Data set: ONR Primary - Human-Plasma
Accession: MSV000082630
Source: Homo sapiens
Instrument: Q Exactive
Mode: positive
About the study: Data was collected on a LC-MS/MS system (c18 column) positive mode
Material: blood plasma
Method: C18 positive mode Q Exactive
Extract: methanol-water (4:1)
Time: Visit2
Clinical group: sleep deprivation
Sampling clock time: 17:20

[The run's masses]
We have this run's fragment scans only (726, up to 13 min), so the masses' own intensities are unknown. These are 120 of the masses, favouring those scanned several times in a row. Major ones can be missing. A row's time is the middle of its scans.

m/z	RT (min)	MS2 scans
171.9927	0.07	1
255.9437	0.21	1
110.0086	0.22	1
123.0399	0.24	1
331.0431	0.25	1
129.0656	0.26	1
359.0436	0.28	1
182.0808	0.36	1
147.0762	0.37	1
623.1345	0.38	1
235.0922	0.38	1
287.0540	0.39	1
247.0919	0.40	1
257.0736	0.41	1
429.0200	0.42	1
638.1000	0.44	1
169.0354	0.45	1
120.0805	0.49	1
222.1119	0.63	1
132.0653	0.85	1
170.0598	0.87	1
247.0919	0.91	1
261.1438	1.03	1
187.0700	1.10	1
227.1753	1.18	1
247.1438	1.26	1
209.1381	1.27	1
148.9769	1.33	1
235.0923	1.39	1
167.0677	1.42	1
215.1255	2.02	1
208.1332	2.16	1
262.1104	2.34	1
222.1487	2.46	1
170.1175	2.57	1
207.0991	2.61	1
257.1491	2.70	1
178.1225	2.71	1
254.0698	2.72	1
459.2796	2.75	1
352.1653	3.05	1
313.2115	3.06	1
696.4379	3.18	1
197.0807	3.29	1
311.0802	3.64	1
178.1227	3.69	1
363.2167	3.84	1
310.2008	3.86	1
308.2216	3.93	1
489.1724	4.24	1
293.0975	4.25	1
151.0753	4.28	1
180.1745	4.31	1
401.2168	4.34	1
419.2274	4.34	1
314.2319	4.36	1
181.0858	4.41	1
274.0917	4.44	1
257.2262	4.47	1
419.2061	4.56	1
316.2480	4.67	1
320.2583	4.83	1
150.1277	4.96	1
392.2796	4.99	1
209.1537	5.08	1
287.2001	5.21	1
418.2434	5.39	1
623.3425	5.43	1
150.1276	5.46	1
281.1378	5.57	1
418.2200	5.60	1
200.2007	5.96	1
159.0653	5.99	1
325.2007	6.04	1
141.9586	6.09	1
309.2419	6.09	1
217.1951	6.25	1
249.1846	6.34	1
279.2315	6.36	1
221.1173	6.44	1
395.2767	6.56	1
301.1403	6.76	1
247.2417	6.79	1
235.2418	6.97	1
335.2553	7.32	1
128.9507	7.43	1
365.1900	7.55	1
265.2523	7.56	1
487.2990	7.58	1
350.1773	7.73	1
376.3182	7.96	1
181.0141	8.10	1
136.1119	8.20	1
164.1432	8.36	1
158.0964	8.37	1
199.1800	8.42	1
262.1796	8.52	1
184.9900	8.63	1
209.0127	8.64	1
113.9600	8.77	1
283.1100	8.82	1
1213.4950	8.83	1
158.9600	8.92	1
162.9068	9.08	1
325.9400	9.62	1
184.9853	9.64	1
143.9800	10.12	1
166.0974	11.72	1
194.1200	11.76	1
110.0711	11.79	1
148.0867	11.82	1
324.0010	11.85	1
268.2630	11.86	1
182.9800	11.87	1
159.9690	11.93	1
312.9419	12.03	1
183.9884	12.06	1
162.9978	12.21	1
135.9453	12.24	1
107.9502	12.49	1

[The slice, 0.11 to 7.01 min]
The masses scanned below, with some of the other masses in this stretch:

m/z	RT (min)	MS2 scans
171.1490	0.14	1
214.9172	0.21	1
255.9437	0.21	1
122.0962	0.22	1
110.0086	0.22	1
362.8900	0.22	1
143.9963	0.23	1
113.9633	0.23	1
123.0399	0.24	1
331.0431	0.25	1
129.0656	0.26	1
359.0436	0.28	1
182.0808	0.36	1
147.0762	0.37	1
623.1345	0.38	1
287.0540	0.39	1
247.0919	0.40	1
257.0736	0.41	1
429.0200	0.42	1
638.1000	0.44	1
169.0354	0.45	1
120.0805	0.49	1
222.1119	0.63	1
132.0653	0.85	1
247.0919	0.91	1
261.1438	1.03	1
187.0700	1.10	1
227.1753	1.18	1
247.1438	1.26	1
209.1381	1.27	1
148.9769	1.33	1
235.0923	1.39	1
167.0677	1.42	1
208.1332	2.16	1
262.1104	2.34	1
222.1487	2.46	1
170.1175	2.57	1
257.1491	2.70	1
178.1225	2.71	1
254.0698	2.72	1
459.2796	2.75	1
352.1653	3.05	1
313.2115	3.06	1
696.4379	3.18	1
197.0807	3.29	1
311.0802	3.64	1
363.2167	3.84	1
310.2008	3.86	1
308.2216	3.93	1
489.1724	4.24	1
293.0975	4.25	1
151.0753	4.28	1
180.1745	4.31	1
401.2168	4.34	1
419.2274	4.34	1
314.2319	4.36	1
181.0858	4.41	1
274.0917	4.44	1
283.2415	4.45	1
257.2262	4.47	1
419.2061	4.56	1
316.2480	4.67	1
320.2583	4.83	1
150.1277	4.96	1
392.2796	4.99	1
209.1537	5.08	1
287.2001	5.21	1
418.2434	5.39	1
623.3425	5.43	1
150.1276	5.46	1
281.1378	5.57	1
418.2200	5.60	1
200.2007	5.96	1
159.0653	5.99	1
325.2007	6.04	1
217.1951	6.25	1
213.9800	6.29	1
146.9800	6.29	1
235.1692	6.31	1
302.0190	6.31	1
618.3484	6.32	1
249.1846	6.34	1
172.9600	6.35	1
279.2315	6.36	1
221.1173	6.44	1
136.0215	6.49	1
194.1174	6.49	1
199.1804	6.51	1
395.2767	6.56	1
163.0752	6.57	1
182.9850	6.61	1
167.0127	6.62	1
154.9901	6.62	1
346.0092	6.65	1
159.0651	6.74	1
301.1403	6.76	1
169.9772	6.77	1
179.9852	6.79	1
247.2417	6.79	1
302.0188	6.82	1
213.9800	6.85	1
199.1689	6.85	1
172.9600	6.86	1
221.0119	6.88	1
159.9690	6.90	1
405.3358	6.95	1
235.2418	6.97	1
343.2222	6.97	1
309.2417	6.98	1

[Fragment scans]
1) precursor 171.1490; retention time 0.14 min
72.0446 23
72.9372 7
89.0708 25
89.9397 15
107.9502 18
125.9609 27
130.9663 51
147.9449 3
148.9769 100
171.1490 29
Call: Best ion formula, uncertain: C9H19N2O+. Much of the strong signal is not assigned to this ion.

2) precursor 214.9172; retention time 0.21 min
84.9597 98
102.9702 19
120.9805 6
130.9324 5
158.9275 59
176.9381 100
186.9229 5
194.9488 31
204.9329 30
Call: Likely inorganic or metal-containing ion.

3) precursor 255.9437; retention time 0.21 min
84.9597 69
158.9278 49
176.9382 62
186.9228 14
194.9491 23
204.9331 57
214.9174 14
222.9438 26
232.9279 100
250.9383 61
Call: Likely inorganic or metal-containing ion.

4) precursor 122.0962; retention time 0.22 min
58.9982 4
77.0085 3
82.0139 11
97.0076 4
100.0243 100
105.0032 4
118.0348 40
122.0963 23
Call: Best ion formula, uncertain: C8H12N+. Much of the strong signal is not assigned to this ion.

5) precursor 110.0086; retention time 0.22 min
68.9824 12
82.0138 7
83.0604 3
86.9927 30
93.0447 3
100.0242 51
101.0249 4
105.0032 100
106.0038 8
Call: Likely magnesium adduct ion: MgC3H4NO2+.

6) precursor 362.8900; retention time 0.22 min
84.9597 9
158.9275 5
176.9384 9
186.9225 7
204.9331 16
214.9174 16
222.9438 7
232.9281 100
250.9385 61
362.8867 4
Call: Likely inorganic or metal-containing ion.

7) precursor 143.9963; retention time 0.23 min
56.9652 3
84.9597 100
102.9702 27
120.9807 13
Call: Likely calcium adduct ion: CaC4H5N2Na+.

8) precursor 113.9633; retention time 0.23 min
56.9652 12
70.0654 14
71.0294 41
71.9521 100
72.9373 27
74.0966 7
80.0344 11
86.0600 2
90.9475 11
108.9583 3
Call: Likely iron adduct ion: FeC2H4NO+. A better scan would help confirm this.

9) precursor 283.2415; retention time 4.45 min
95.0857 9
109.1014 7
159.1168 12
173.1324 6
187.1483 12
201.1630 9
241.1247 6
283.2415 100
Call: Ion formula C21H31+; adduct and structure open.
Peak assignments: 95.0857 = C7H11+ | 109.1014 = C8H13+ | 159.1168 = C12H15+ | 173.1324 = C13H17+ | 187.1483 = C14H19+ loss of C7H12 | 201.1630 = C15H21+ loss of C6H10 | 283.2415 = precursor

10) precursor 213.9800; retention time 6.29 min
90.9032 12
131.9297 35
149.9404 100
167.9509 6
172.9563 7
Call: Likely inorganic or metal-containing ion.

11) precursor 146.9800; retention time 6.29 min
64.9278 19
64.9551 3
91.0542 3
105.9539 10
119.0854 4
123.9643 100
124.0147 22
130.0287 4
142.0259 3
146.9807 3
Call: Likely inorganic or metal-containing ion. A better scan would help confirm this.

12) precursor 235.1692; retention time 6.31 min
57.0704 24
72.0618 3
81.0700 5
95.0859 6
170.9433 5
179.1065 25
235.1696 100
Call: Likely 3,5-Ditert-butyl-4-hydroxybenzaldehyde, CC(C)(C)c1cc(C=O)cc(C(C)(C)C)c1O (C15H22O2, [M+H]+).
Peak assignments: 57.0704 = C4H9+ (piece *C(C)(C)C) | 81.0700 = C6H9+ | 95.0859 = C7H11+ | 179.1065 = C11H15O2+ (piece *c1cc(C=O)cc(C(C)(C)C)c1O) | 235.1696 = precursor
Ranked candidates for C15H22O2 [M+H]+: 3,5-Ditert-butyl-4-hydroxybenzaldehyde, CC(C)(C)c1cc(C=O)cc(C(C)(C)C)c1O: 85% | 3,5-Di-tert-butylsalicylaldehyde, CC(C)(C)c1cc(C=O)c(O)c(C(C)(C)C)c1: 6% | other: 9%

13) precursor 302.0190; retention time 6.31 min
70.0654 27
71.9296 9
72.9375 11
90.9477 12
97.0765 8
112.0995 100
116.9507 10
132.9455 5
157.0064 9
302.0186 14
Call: By mass alone: 97.0765 C5H9N2+, 70.0654 C4H8N+. Commonly read as 70.0654 (proline immonium), though other structures fit.

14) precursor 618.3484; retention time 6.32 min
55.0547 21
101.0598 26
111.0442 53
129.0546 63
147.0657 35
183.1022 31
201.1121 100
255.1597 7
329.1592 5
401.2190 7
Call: Likely (AA-BD)3 cyclic, O=C1CCCCC(=O)OCCCCOC(=O)CCCCC(=O)OCCCCOC(=O)CCCCC(=O)OCCCCO1 (C30H48O12, [M+NH4]+). Class: Carboxylic acids and derivatives.
Peak assignments: 55.0547 = C4H7+ | 101.0598 = C5H9O2+ | 111.0442 = C6H7O2+ | 129.0546 = C6H9O3+ | 147.0657 = C6H11O4+ | 183.1022 = C10H15O3+ | 201.1121 = C10H17O4+ | 255.1597 = C14H23O4+ | 329.1592 = C16H25O7+
Ranked candidates for C30H48O12 [M+NH4]+: (AA-BD)3 cyclic, O=C1CCCCC(=O)OCCCCOC(=O)CCCCC(=O)OCCCCOC(=O)CCCCC(=O)OCCCCO1: 80% | other: 20%

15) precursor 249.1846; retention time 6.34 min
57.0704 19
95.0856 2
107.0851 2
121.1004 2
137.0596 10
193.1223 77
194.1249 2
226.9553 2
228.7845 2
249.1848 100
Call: Likely 3',5'-Bis(tert-butyl)-4'-hydroxyacetophenone, CC(=O)c1cc(C(C)(C)C)c(O)c(C(C)(C)C)c1 (C16H24O2, [M+H]+).
Peak assignments: 57.0704 = C4H9+ (piece *C(C)(C)C) | 137.0596 = C8H9O2+ | 193.1223 = C12H17O2+ (piece *c1cc(C(C)=O)cc(C(C)(C)C)c1O) | 249.1848 = precursor
Ranked candidates for C16H24O2 [M+H]+: 3',5'-Bis(tert-butyl)-4'-hydroxyacetophenone, CC(=O)c1cc(C(C)(C)C)c(O)c(C(C)(C)C)c1: 76% | 1-(3,5-ditert-butyl-2-hydroxyphenyl)ethanone, CC(=O)c1cc(C(C)(C)C)cc(C(C)(C)C)c1O: 3% | 7-tert-butyl-2,2,8-trimethyl-3,4-dihydrochromen-6-ol, Cc1c2c(cc(O)c1C(C)(C)C)CCC(C)(C)O2: 3% | other: 18%

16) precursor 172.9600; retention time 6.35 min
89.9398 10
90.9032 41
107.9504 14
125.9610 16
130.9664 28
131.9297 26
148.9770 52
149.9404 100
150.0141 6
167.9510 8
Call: Likely inorganic or metal-containing ion.

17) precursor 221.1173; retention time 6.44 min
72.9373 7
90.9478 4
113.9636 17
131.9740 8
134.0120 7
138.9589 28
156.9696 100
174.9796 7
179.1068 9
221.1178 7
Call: Ion C13H17O3+, likely [M+H]+ of C13H16O3; structure open. Much of the strong signal is not assigned to this ion.

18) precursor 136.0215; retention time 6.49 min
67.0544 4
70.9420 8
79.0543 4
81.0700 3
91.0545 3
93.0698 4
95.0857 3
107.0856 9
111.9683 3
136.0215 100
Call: Best ion formula, uncertain: C7H6NS+.

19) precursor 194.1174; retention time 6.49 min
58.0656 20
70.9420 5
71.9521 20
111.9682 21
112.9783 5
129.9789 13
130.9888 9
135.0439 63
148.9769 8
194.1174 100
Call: Tentatively (4-carboxyphenyl)methyl-trimethylazanium, C[N+](C)(C)Cc1ccc(C(=O)O)cc1 (C11H16NO2, [M]+).
Peak assignments: 58.0656 = C3H8N+ | 135.0439 = C8H7O2+ loss of C3H9N | 194.1174 = precursor
Ranked candidates for C11H16NO2 [M]+: (4-carboxyphenyl)methyl-trimethylazanium, C[N+](C)(C)Cc1ccc(C(=O)O)cc1: 52% | other: 48%

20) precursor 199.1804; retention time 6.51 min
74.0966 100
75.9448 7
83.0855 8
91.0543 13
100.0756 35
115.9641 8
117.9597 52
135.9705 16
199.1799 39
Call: Ion C11H23N2O+, likely [M+H]+ of C11H22N2O; structure open. Class: Organic carbonic acids and derivatives.
Peak assignments: 74.0966 = C4H12N+ | 83.0855 = C6H11+ | 91.0543 = C7H7+ | 100.0756 = C5H10NO+ loss of C6H13N | 199.1799 = precursor
Ranked candidates for C11H22N2O [M+H]+: 3-cyclohexyl-1,1-diethylurea, CCN(CC)C(=O)NC1CCCCC1: 49% | other: 51%

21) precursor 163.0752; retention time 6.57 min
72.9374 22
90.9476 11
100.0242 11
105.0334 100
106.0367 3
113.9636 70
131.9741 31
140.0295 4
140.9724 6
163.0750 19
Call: Ion formula C10H11O2+; adduct and structure open. Much of the strong signal is not assigned to this ion.

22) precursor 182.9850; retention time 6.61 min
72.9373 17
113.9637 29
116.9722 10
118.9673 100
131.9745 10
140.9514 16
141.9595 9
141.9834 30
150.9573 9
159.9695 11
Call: Likely inorganic or metal-containing ion.

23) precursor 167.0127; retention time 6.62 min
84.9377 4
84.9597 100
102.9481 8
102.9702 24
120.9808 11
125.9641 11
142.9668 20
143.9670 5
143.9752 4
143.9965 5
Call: Likely inorganic or metal-containing ion.

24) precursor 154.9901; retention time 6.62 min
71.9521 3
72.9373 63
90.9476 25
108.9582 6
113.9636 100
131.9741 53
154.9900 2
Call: Likely inorganic or metal-containing ion.

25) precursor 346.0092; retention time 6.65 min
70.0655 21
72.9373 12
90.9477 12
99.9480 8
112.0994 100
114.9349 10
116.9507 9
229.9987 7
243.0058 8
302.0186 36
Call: Likely iron adduct ion: FeC10H14N2O8+.

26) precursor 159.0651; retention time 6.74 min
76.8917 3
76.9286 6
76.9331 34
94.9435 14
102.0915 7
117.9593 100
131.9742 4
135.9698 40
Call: Likely inorganic or metal-containing ion.

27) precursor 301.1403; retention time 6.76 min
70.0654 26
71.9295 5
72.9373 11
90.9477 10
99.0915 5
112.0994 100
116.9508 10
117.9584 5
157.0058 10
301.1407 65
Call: By mass alone: 70.0654 C4H8N+. Commonly read as 70.0654 (proline immonium), though other structures fit.

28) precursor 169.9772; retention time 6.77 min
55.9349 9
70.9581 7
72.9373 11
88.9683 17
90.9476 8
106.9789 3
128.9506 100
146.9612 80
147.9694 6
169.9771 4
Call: Likely inorganic or metal-containing ion.

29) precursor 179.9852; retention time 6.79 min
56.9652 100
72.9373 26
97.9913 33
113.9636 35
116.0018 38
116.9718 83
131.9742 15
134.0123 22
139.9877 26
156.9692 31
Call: Likely inorganic or metal-containing ion.

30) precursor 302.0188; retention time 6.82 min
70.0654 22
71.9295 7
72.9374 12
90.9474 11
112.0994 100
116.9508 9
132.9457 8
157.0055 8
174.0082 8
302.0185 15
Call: By mass alone: 70.0654 C4H8N+. Commonly read as 70.0654 (proline immonium), though other structures fit.

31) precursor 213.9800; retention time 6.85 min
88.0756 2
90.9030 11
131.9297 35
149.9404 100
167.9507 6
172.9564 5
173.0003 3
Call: Likely inorganic or metal-containing ion.

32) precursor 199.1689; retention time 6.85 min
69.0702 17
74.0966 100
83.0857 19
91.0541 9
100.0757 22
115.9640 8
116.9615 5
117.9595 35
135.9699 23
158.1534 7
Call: Ion C12H23O2+, likely [M+H]+ of C12H22O2; structure open. Much of the strong signal is not assigned to this ion.

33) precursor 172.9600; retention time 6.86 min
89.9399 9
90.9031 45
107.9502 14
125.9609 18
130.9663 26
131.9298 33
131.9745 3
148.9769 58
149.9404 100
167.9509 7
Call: Likely inorganic or metal-containing ion.

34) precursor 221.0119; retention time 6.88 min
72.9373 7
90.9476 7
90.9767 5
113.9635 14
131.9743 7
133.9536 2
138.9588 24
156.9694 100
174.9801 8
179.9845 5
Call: Likely inorganic or metal-containing ion.

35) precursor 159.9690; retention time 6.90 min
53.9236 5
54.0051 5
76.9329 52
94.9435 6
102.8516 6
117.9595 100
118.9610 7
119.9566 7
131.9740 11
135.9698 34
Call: Likely inorganic or metal-containing ion.

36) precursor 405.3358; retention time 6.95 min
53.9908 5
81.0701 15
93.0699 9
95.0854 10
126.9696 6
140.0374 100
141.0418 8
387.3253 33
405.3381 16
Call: Neutral losses: H2O to 387.3253. By mass alone: 95.0854 C7H11+, 93.0699 C7H9+, 81.0701 C6H9+.

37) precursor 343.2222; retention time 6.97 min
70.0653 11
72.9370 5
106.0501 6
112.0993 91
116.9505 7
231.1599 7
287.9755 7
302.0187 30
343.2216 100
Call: By mass alone: 106.0501 C3H8NO3+, 70.0653 C4H8N+.

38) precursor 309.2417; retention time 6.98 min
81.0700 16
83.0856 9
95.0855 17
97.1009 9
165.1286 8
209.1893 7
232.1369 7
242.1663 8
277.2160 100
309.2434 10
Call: Best ion formula, uncertain: C19H33O3+.
Peak assignments: 81.0700 = C6H9+ | 83.0856 = C6H11+ | 95.0855 = C7H11+ | 97.1009 = C7H13+ | 209.1893 = C14H25O+ | 277.2160 = C18H29O2+ loss of CH4O | 309.2434 = precursor

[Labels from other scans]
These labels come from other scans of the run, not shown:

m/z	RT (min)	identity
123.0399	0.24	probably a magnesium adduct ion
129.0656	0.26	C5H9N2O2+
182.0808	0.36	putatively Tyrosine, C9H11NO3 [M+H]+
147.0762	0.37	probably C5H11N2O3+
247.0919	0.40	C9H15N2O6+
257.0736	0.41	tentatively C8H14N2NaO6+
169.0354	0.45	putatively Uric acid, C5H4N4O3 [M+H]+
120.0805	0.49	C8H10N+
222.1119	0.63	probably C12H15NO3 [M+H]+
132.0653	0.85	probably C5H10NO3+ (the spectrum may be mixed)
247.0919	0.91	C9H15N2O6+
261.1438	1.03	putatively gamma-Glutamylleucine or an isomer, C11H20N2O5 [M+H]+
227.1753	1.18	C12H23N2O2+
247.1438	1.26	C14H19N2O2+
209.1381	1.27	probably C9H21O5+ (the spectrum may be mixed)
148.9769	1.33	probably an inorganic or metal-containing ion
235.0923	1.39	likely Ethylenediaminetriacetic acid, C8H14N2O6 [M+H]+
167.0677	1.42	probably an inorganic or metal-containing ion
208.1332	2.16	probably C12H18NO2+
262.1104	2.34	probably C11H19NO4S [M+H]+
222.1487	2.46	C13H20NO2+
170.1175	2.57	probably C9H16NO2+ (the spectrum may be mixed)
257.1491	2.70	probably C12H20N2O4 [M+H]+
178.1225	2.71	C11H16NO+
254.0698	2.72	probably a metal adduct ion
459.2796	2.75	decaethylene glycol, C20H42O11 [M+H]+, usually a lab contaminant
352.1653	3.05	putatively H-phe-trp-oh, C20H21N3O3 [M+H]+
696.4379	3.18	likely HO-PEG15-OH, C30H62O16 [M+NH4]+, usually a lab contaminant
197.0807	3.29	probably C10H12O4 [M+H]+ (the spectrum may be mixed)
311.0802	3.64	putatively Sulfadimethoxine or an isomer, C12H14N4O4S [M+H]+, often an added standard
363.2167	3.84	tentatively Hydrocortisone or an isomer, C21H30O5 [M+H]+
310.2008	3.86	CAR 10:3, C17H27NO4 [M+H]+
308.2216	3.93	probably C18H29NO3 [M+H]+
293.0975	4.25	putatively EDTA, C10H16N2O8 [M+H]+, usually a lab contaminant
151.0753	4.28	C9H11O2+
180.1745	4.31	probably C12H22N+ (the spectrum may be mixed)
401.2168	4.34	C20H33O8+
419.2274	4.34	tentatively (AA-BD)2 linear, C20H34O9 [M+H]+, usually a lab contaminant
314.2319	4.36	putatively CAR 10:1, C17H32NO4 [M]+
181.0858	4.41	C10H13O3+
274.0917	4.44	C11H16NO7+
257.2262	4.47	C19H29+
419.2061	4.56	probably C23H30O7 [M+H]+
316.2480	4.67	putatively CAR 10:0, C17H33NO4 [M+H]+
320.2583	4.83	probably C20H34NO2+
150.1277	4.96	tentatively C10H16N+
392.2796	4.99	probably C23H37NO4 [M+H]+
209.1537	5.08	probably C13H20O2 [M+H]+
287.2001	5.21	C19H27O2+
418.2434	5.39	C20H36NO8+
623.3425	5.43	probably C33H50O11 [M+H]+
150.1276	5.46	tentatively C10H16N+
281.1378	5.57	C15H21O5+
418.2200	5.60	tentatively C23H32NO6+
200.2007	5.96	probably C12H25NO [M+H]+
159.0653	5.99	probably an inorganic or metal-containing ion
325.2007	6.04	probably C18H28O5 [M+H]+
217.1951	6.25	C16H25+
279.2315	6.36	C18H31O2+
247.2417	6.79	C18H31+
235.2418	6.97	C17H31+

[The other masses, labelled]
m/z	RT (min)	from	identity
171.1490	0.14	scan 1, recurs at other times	tentatively C9H19N2O+ (the spectrum may be mixed) (perhaps background, or a peak's tail)
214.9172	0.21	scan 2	probably an inorganic or metal-containing ion
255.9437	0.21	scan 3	probably an inorganic or metal-containing ion
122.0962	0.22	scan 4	tentatively C8H12N+ (the spectrum may be mixed)
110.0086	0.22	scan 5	probably a magnesium adduct ion
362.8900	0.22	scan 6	probably an inorganic or metal-containing ion
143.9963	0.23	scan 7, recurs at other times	probably a calcium adduct ion (perhaps background, or a peak's tail)
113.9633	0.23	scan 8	probably an iron adduct ion
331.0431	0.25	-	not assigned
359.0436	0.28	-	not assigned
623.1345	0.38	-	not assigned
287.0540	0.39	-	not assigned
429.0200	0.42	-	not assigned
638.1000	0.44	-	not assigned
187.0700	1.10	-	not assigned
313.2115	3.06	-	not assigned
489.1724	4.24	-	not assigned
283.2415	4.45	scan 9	C21H31+
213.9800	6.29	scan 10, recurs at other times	probably an inorganic or metal-containing ion (perhaps background, or a peak's tail)
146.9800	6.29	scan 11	probably an inorganic or metal-containing ion
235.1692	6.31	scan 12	likely 3,5-Ditert-butyl-4-hydroxybenzaldehyde, C15H22O2 [M+H]+, usually a lab contaminant
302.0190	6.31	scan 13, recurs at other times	not assigned (perhaps background, or a peak's tail)
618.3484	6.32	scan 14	likely (AA-BD)3 cyclic, C30H48O12 [M+NH4]+, usually a lab contaminant
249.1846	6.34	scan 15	likely 3',5'-Bis(tert-butyl)-4'-hydroxyacetophenone, C16H24O2 [M+H]+, usually a lab contaminant
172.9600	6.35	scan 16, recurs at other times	probably an inorganic or metal-containing ion (perhaps background, or a peak's tail)
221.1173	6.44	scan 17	probably C13H16O3 [M+H]+ (the spectrum may be mixed)
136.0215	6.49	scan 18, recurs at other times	tentatively C7H6NS+ (perhaps background, or a peak's tail)
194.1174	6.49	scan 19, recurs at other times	tentatively (4-carboxyphenyl)methyl-trimethylazanium, C11H16NO2 [M]+, usually a lab contaminant (perhaps background, or a peak's tail)
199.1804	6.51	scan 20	probably C11H22N2O [M+H]+
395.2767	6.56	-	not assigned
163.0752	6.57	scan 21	probably C10H11O2+ (the spectrum may be mixed)
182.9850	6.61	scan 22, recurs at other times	probably an inorganic or metal-containing ion (perhaps background, or a peak's tail)
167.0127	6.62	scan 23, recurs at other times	probably an inorganic or metal-containing ion (perhaps background, or a peak's tail)
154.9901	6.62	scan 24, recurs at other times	probably an inorganic or metal-containing ion (perhaps background, or a peak's tail)
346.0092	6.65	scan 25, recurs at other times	probably an iron adduct ion (perhaps background, or a peak's tail)
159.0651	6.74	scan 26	probably an inorganic or metal-containing ion
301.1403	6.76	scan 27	not assigned
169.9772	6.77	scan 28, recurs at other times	probably an inorganic or metal-containing ion (perhaps background, or a peak's tail)
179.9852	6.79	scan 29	probably an inorganic or metal-containing ion
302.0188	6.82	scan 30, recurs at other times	not assigned (perhaps background, or a peak's tail)
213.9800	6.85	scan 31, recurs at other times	probably an inorganic or metal-containing ion (perhaps background, or a peak's tail)
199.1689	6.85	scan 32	probably C12H22O2 [M+H]+ (the spectrum may be mixed)
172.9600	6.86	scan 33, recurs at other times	probably an inorganic or metal-containing ion (perhaps background, or a peak's tail)
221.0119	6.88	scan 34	probably an inorganic or metal-containing ion
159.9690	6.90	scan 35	probably an inorganic or metal-containing ion
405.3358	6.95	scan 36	not assigned
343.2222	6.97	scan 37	not assigned
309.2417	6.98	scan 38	tentatively C19H33O3+